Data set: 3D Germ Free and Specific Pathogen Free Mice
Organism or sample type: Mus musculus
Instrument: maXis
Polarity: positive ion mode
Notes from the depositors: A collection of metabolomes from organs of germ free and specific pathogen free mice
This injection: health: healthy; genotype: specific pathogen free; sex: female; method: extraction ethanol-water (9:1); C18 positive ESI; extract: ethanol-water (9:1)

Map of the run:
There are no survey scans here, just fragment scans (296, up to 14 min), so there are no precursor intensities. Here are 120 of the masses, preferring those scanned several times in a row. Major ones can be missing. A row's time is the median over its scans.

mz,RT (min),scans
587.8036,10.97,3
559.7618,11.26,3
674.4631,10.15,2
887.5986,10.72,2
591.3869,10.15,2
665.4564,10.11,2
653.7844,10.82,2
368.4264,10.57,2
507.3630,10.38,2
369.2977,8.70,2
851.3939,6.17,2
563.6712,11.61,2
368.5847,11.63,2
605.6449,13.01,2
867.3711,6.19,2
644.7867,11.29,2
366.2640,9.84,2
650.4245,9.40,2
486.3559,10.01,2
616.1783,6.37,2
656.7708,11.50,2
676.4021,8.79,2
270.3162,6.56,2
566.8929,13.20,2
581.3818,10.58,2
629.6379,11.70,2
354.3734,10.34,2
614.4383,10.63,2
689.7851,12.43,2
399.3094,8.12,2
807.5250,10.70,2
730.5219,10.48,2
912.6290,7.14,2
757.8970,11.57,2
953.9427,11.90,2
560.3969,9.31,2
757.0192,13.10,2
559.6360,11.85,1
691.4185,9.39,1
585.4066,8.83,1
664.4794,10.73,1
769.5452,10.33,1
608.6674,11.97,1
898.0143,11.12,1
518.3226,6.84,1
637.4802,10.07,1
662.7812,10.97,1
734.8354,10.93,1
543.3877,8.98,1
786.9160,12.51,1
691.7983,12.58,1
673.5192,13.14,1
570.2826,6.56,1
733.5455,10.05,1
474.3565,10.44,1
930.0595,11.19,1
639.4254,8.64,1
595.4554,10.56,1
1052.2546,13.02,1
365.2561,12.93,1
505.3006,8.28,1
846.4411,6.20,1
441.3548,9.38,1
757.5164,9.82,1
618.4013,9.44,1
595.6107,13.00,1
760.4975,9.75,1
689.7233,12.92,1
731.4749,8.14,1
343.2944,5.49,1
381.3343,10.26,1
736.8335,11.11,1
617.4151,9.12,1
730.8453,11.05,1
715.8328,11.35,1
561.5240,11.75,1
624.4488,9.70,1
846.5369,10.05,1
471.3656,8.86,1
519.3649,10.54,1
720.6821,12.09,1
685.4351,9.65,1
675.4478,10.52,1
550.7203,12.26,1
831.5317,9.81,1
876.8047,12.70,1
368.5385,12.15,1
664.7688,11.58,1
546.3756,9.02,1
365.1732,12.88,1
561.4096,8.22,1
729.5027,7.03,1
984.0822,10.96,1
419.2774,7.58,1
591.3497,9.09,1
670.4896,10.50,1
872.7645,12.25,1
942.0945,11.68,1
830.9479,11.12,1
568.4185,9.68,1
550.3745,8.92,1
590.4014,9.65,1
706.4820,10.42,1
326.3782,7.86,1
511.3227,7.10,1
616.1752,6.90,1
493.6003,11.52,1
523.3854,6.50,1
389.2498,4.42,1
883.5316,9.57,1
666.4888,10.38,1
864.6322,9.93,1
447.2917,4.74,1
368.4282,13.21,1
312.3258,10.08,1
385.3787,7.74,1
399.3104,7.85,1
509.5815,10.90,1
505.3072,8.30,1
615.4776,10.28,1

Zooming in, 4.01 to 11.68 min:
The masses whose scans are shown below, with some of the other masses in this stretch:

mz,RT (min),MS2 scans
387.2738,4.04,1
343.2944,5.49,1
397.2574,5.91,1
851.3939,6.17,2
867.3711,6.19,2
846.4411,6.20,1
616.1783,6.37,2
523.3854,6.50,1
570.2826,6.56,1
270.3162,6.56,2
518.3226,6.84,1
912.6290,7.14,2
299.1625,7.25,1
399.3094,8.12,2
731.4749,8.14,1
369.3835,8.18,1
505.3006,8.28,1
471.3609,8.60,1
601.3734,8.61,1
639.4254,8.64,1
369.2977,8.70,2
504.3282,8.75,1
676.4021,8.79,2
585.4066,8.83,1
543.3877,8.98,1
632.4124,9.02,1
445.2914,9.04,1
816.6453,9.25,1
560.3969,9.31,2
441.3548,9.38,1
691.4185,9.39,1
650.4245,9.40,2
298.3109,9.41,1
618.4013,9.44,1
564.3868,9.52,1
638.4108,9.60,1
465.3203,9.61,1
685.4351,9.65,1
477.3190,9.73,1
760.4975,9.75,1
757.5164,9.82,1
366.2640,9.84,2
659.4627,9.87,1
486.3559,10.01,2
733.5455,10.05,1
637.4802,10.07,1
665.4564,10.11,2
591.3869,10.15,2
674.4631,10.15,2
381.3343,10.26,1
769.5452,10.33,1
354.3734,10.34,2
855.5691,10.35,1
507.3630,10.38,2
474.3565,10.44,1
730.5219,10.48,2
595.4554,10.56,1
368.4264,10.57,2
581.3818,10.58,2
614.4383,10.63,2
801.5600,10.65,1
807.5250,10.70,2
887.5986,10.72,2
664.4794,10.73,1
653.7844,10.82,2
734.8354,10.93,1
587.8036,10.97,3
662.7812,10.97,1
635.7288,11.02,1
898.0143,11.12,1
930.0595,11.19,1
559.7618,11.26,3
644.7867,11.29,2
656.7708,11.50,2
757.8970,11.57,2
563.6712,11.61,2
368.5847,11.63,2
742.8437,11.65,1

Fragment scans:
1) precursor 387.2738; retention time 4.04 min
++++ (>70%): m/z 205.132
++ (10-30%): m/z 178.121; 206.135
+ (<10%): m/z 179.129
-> The ion is C20H36N4NaO2+. (p = 0.98).
Peak formulas, by exact mass:
178.121: C9H14N4+•
179.129: C9H15N4+
205.132: C10H18N2NaO+

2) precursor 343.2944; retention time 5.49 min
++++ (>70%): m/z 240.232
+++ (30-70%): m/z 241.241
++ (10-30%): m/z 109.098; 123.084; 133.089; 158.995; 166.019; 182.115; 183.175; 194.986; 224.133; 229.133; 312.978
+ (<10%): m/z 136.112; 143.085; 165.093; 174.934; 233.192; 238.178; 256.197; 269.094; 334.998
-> The ion is C19H39N2O3+. (p = 0.98).
Peak formulas, by exact mass:
136.112: C9H14N+
143.085: C11H11+
183.175: C12H23O+
240.232: C15H30NO+

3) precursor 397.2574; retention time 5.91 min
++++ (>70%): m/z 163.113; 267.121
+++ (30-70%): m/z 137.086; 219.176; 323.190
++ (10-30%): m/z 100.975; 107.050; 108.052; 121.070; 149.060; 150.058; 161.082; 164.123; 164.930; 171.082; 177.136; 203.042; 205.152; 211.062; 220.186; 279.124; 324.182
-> [M+H]+ of C22H36O6; best candidate, uncertain: CC(C)(C)c1cc(CCC(=O)OCC(CO)(CO)CO)cc(C(C)(C)C)c1O. Much of the strong signal is not assigned to this ion.

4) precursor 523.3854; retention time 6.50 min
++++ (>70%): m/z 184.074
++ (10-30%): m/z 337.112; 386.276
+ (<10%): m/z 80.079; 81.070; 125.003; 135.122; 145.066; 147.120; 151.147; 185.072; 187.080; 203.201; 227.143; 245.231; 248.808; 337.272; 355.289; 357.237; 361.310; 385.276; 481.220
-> Best ion formula, uncertain: C26H56N2O6P+. (p = 0.81).
Peak formulas, by exact mass:
81.070: C6H9+
145.066: C10H9O+
184.074: C5H15NO4P+
203.201: C12H27O2+
227.143: C16H19O+
361.310: C24H41O2+
Candidates for C26H55N2O6P [M+H]+, with the chance of each:
CCCCCCCCCCCCCCCC(=O)NCC(COP(=O)([O-])OCC[N+](C)(C)C)OCC, p=0.14
not listed, p=0.86

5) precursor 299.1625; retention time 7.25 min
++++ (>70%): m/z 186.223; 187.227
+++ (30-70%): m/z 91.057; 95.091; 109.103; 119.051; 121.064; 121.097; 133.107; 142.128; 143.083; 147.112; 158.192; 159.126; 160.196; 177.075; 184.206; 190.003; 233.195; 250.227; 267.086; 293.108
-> By mass alone: 147.112 C6H15N2O2+, 121.097 C4H13N2O2+. Formula: undetermined. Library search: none.

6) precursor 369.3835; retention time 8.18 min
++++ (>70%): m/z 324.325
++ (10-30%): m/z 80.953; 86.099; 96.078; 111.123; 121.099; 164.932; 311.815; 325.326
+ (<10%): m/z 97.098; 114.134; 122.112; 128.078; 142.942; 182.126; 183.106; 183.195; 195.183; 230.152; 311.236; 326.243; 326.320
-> Best ion formula, uncertain: C23H49N2O+.

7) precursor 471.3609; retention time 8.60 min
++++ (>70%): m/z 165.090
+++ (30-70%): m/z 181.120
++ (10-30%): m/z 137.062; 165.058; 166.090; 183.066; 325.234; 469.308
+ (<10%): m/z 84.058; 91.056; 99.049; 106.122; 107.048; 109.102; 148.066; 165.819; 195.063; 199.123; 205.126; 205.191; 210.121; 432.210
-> By mass alone: 109.102 C8H13+. Formula: undetermined. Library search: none.

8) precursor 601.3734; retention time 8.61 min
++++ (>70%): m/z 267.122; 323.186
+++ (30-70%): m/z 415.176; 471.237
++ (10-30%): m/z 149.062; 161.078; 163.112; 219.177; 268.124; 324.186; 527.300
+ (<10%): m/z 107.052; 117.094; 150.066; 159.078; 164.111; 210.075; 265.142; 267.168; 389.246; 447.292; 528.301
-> C35H53O8+; most likely C35H52O8 as [M+H]+. No structure assigned. (p = 0.77).
Peak formulas, by exact mass:
163.112: C11H15O+
265.142: C15H21O4+
267.122: C14H19O5+
323.186: C18H27O5+
324.186: C25H24+•
415.176: C23H27O7+
471.237: C27H35O7+
527.300: C31H43O7+
Candidates for C35H52O8 [M+H]+, with the chance of each:
CC(C)(C)c1cc(CCC(=O)OCC(CO)(CO)COC(=O)CCc2cc(C(C)(C)C)c(O)c(C(C)(C)C)c2)ccc1O (in silico), p=0.12
not listed, p=0.88

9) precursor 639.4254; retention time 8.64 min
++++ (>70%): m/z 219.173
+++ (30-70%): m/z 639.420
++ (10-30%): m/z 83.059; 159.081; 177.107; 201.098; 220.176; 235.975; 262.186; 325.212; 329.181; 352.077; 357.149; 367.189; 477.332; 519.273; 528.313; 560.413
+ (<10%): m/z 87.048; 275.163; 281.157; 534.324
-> Best ion formula, uncertain: C39H59O7+. This ion alone may not settle the call.

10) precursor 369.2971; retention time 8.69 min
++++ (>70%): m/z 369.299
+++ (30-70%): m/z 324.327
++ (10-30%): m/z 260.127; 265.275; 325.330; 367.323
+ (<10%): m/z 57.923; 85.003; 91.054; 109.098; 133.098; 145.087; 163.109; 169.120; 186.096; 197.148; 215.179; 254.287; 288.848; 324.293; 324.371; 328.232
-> By mass alone: 145.087 C7H13O3+, 91.054 C7H7+. Formula: undetermined. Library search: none.

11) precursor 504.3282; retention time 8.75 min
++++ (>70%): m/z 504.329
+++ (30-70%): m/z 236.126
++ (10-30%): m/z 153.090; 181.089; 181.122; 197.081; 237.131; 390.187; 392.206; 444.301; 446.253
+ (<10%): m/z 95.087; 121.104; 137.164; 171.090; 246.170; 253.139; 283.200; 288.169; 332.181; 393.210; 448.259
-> Best ion formula, uncertain: C27H47NNaO6+. This scan alone may not settle the call. (p = 0.67).
Peak formulas, by exact mass:
181.089: C13H11N+•
181.122: C11H17O2+
197.081: C10H13O4+
236.126: C11H19NNaO3+
246.170: C12H24NO4+
288.169: C16H25NaO3+•
332.181: C17H27NNaO4+
390.187: C19H29NNaO6+
392.206: C19H31NNaO6+
446.253: C23H37NNaO6+
504.329: precursor

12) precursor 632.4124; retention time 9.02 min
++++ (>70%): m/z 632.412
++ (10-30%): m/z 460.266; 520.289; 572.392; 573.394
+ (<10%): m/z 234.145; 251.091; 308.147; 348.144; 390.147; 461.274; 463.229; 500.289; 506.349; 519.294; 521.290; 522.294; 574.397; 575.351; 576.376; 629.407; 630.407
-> Best ion formula, uncertain: C34H59NNaO8+. (p = 0.60).
Peak formulas, by exact mass:
234.145: C12H21NNaO2+
251.091: C13H15O5+
460.266: C24H39NNaO6+
461.274: C24H40NNaO6+•
463.229: C23H36NaO8+
506.349: C29H48NO6+
519.294: C27H44NaO8+
520.289: C26H43NNaO8+
572.392: C32H55NNaO6+

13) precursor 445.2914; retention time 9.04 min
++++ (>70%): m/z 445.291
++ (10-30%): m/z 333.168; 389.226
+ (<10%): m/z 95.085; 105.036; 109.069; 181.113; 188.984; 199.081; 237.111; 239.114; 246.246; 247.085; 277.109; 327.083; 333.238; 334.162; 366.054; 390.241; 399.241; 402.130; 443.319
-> Best ion formula, uncertain: C25H42NaO5+. This ion alone may not settle the call.

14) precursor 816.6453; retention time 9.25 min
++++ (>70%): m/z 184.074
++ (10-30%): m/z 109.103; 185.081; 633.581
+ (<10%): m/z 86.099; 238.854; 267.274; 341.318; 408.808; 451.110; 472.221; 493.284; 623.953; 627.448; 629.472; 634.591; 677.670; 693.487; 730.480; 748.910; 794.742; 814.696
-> Level 3: PC 38:1 | C46H90NO8P | [M+H]+.
Peak formulas, by exact mass:
184.074: C5H15NO4P+
185.081: C9H13O4+
633.581: C41H77O4+

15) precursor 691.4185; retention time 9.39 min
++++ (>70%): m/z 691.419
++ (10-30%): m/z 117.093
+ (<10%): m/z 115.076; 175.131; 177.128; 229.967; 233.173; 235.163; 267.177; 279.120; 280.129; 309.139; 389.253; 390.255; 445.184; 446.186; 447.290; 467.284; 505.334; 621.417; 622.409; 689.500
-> Best ion formula, uncertain: C40H60NaO8+. This ion alone may not settle the call.

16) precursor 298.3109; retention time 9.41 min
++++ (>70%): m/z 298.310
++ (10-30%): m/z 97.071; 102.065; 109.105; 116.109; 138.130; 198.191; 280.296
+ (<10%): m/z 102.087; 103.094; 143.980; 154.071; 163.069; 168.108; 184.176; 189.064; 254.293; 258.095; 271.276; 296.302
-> Best ion formula, uncertain: C19H40NO+.

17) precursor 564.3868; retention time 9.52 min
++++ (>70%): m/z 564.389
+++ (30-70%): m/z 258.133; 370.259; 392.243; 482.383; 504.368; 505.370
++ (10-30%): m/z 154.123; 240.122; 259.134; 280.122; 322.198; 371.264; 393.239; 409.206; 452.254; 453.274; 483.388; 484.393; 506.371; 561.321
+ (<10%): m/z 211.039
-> Precursor loses C2H4O2 to 504.368. By mass alone: 154.123 C9H16NO+. Formula: undetermined. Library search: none.

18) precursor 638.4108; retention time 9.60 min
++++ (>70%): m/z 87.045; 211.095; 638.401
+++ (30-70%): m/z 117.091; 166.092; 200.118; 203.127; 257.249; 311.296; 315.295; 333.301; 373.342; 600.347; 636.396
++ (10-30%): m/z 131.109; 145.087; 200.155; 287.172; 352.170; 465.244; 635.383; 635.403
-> By mass alone: 145.087 C7H13O3+, 117.091 C6H13O2+, 87.045 C4H7O2+. Formula: undetermined. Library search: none.

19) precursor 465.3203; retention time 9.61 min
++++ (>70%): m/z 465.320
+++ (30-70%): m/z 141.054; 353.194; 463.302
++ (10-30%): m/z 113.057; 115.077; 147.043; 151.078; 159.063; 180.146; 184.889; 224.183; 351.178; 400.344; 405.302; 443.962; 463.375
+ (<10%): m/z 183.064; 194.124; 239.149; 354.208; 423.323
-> Precursor loses C2H4O2 to 405.302. Formula: undetermined. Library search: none.

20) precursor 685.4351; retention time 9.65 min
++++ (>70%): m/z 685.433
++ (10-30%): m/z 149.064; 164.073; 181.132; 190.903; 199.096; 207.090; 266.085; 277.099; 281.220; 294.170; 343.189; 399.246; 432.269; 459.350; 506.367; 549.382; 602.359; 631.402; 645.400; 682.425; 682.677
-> The ion is C42H63NaO4P+. This ion alone may not settle the call.

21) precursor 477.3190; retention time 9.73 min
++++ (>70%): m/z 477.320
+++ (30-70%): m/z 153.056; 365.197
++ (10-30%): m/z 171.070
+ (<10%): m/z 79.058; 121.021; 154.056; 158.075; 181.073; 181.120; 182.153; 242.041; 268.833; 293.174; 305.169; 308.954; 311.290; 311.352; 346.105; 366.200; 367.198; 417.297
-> Best ion formula, uncertain: C28H45O6+.

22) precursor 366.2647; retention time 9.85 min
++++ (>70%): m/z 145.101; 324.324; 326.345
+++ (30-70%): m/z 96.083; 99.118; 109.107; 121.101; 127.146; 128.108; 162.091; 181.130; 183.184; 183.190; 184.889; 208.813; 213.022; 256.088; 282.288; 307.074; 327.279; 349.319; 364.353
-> The ion is C21H36NO4+. This scan alone may not settle the call. Much of the strong signal is not assigned to this ion.

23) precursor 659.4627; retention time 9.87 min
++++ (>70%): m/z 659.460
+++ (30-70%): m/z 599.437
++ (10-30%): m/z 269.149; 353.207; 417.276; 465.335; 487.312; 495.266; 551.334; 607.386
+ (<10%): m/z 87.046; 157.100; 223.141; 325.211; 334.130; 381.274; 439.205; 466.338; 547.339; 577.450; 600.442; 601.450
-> Best ion formula, uncertain: C36H64N2NaO7+. The call may need more than this one scan. (p = 0.53).
Peak formulas, by exact mass:
223.141: C10H20N2NaO2+
269.149: C13H21N2O4+
334.130: C17H20NO6+
417.276: C24H37N2O4+
487.312: C26H44N2NaO5+
547.339: C28H48N2NaO7+
577.450: C35H61O6+
599.437: C34H60N2NaO5+
659.460: precursor

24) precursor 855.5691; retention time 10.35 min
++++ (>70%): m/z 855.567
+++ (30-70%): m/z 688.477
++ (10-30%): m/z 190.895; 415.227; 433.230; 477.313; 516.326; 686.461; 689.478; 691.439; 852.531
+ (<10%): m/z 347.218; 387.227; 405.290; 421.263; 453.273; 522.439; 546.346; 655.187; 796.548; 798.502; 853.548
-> Formula: undetermined. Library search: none.

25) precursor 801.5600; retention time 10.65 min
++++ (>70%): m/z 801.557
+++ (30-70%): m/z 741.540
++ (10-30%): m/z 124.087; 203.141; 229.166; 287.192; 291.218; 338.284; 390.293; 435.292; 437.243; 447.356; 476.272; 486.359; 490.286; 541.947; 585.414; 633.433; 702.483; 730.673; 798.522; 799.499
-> Precursor loses C2H4O2 to 741.540. Formula: undetermined. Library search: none.

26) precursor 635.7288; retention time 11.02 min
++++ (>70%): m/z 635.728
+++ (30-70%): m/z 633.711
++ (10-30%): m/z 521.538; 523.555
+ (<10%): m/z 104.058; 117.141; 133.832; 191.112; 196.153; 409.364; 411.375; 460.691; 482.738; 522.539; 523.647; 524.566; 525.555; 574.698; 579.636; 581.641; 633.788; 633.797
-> Reads as inorganic or metal-containing ion. (p = 0.65)

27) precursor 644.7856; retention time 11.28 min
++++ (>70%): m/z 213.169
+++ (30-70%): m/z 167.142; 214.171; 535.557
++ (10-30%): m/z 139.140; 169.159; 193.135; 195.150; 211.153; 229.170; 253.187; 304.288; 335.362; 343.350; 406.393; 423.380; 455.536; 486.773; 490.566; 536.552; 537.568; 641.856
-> By mass alone: 169.159 C11H21O+. Formula: undetermined. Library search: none.

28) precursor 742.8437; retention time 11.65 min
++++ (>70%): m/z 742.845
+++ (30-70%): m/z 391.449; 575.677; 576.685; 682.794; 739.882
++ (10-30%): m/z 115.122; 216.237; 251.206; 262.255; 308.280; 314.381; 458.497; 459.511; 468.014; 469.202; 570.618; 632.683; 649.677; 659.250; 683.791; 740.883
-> By mass alone: 115.122 C6H15N2+. Formula: undetermined. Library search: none.

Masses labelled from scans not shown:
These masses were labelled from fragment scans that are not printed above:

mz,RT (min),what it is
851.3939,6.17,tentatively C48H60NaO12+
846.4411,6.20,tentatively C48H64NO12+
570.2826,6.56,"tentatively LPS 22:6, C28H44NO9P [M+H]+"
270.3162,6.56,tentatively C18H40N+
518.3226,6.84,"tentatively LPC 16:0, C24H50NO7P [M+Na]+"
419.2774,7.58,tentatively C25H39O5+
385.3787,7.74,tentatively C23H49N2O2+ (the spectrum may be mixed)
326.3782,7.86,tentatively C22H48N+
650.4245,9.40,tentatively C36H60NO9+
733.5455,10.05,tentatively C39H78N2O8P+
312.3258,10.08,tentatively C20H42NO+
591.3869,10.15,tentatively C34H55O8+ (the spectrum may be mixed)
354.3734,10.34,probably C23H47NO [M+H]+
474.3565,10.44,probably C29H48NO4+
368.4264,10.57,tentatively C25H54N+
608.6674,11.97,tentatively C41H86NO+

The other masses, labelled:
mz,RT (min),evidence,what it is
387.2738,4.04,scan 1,C20H36N4NaO2+
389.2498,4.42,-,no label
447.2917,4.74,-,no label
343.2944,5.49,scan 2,C19H39N2O3+
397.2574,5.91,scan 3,"tentatively CC(C)(C)c1cc(CCC(=O)OCC(CO)(CO)CO)cc(C(C)(C)C)c1O, C22H36O6 [M+H]+ (the spectrum may be mixed), usually a lab contaminant"
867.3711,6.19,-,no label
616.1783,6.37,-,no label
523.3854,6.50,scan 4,tentatively C26H56N2O6P+
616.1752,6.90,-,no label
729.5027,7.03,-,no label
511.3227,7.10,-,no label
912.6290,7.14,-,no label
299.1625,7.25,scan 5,no label
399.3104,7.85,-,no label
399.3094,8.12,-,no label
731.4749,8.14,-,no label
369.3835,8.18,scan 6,tentatively C23H49N2O+
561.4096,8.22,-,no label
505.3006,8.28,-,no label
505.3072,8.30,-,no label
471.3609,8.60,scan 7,no label
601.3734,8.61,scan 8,probably C35H52O8 [M+H]+
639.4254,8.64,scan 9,tentatively C39H59O7+
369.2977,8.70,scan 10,no label
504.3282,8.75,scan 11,tentatively C27H47NNaO6+
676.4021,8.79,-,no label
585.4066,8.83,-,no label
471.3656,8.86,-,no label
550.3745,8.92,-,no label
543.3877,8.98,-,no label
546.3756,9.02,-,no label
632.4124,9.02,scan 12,tentatively C34H59NNaO8+
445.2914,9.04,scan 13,tentatively C25H42NaO5+
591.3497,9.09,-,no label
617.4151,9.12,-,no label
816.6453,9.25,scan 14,"PC 38:1, C46H90NO8P [M+H]+"
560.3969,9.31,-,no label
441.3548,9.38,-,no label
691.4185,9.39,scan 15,tentatively C40H60NaO8+
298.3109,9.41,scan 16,tentatively C19H40NO+
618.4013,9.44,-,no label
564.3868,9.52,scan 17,no label
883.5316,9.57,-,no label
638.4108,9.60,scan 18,no label
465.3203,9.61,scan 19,no label
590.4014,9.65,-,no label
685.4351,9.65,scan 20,probably C42H63NaO4P+
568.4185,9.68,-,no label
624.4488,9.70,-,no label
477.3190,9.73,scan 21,tentatively C28H45O6+
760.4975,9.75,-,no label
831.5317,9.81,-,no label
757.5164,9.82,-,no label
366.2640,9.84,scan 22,probably C21H36NO4+ (the spectrum may be mixed)
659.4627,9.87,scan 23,tentatively C36H64N2NaO7+
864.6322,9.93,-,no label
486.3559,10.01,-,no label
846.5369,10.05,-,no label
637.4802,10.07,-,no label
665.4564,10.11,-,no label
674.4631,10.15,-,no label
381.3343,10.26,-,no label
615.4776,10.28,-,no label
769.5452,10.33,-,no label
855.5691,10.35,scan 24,no label
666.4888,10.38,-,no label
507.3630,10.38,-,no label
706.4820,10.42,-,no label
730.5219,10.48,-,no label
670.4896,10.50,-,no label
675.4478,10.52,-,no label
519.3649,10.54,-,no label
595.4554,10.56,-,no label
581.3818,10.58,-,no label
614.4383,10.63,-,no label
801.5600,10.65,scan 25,no label
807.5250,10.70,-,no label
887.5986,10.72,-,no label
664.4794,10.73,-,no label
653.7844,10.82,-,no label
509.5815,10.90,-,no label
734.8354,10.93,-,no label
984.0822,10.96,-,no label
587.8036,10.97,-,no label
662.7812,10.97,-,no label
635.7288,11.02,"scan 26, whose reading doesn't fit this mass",no label
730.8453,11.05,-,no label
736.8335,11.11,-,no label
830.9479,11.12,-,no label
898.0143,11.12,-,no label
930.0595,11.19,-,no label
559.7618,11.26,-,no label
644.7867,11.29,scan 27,no label
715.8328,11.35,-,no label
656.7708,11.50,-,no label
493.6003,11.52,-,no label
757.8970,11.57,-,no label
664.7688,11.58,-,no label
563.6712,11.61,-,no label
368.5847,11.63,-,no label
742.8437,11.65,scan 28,no label
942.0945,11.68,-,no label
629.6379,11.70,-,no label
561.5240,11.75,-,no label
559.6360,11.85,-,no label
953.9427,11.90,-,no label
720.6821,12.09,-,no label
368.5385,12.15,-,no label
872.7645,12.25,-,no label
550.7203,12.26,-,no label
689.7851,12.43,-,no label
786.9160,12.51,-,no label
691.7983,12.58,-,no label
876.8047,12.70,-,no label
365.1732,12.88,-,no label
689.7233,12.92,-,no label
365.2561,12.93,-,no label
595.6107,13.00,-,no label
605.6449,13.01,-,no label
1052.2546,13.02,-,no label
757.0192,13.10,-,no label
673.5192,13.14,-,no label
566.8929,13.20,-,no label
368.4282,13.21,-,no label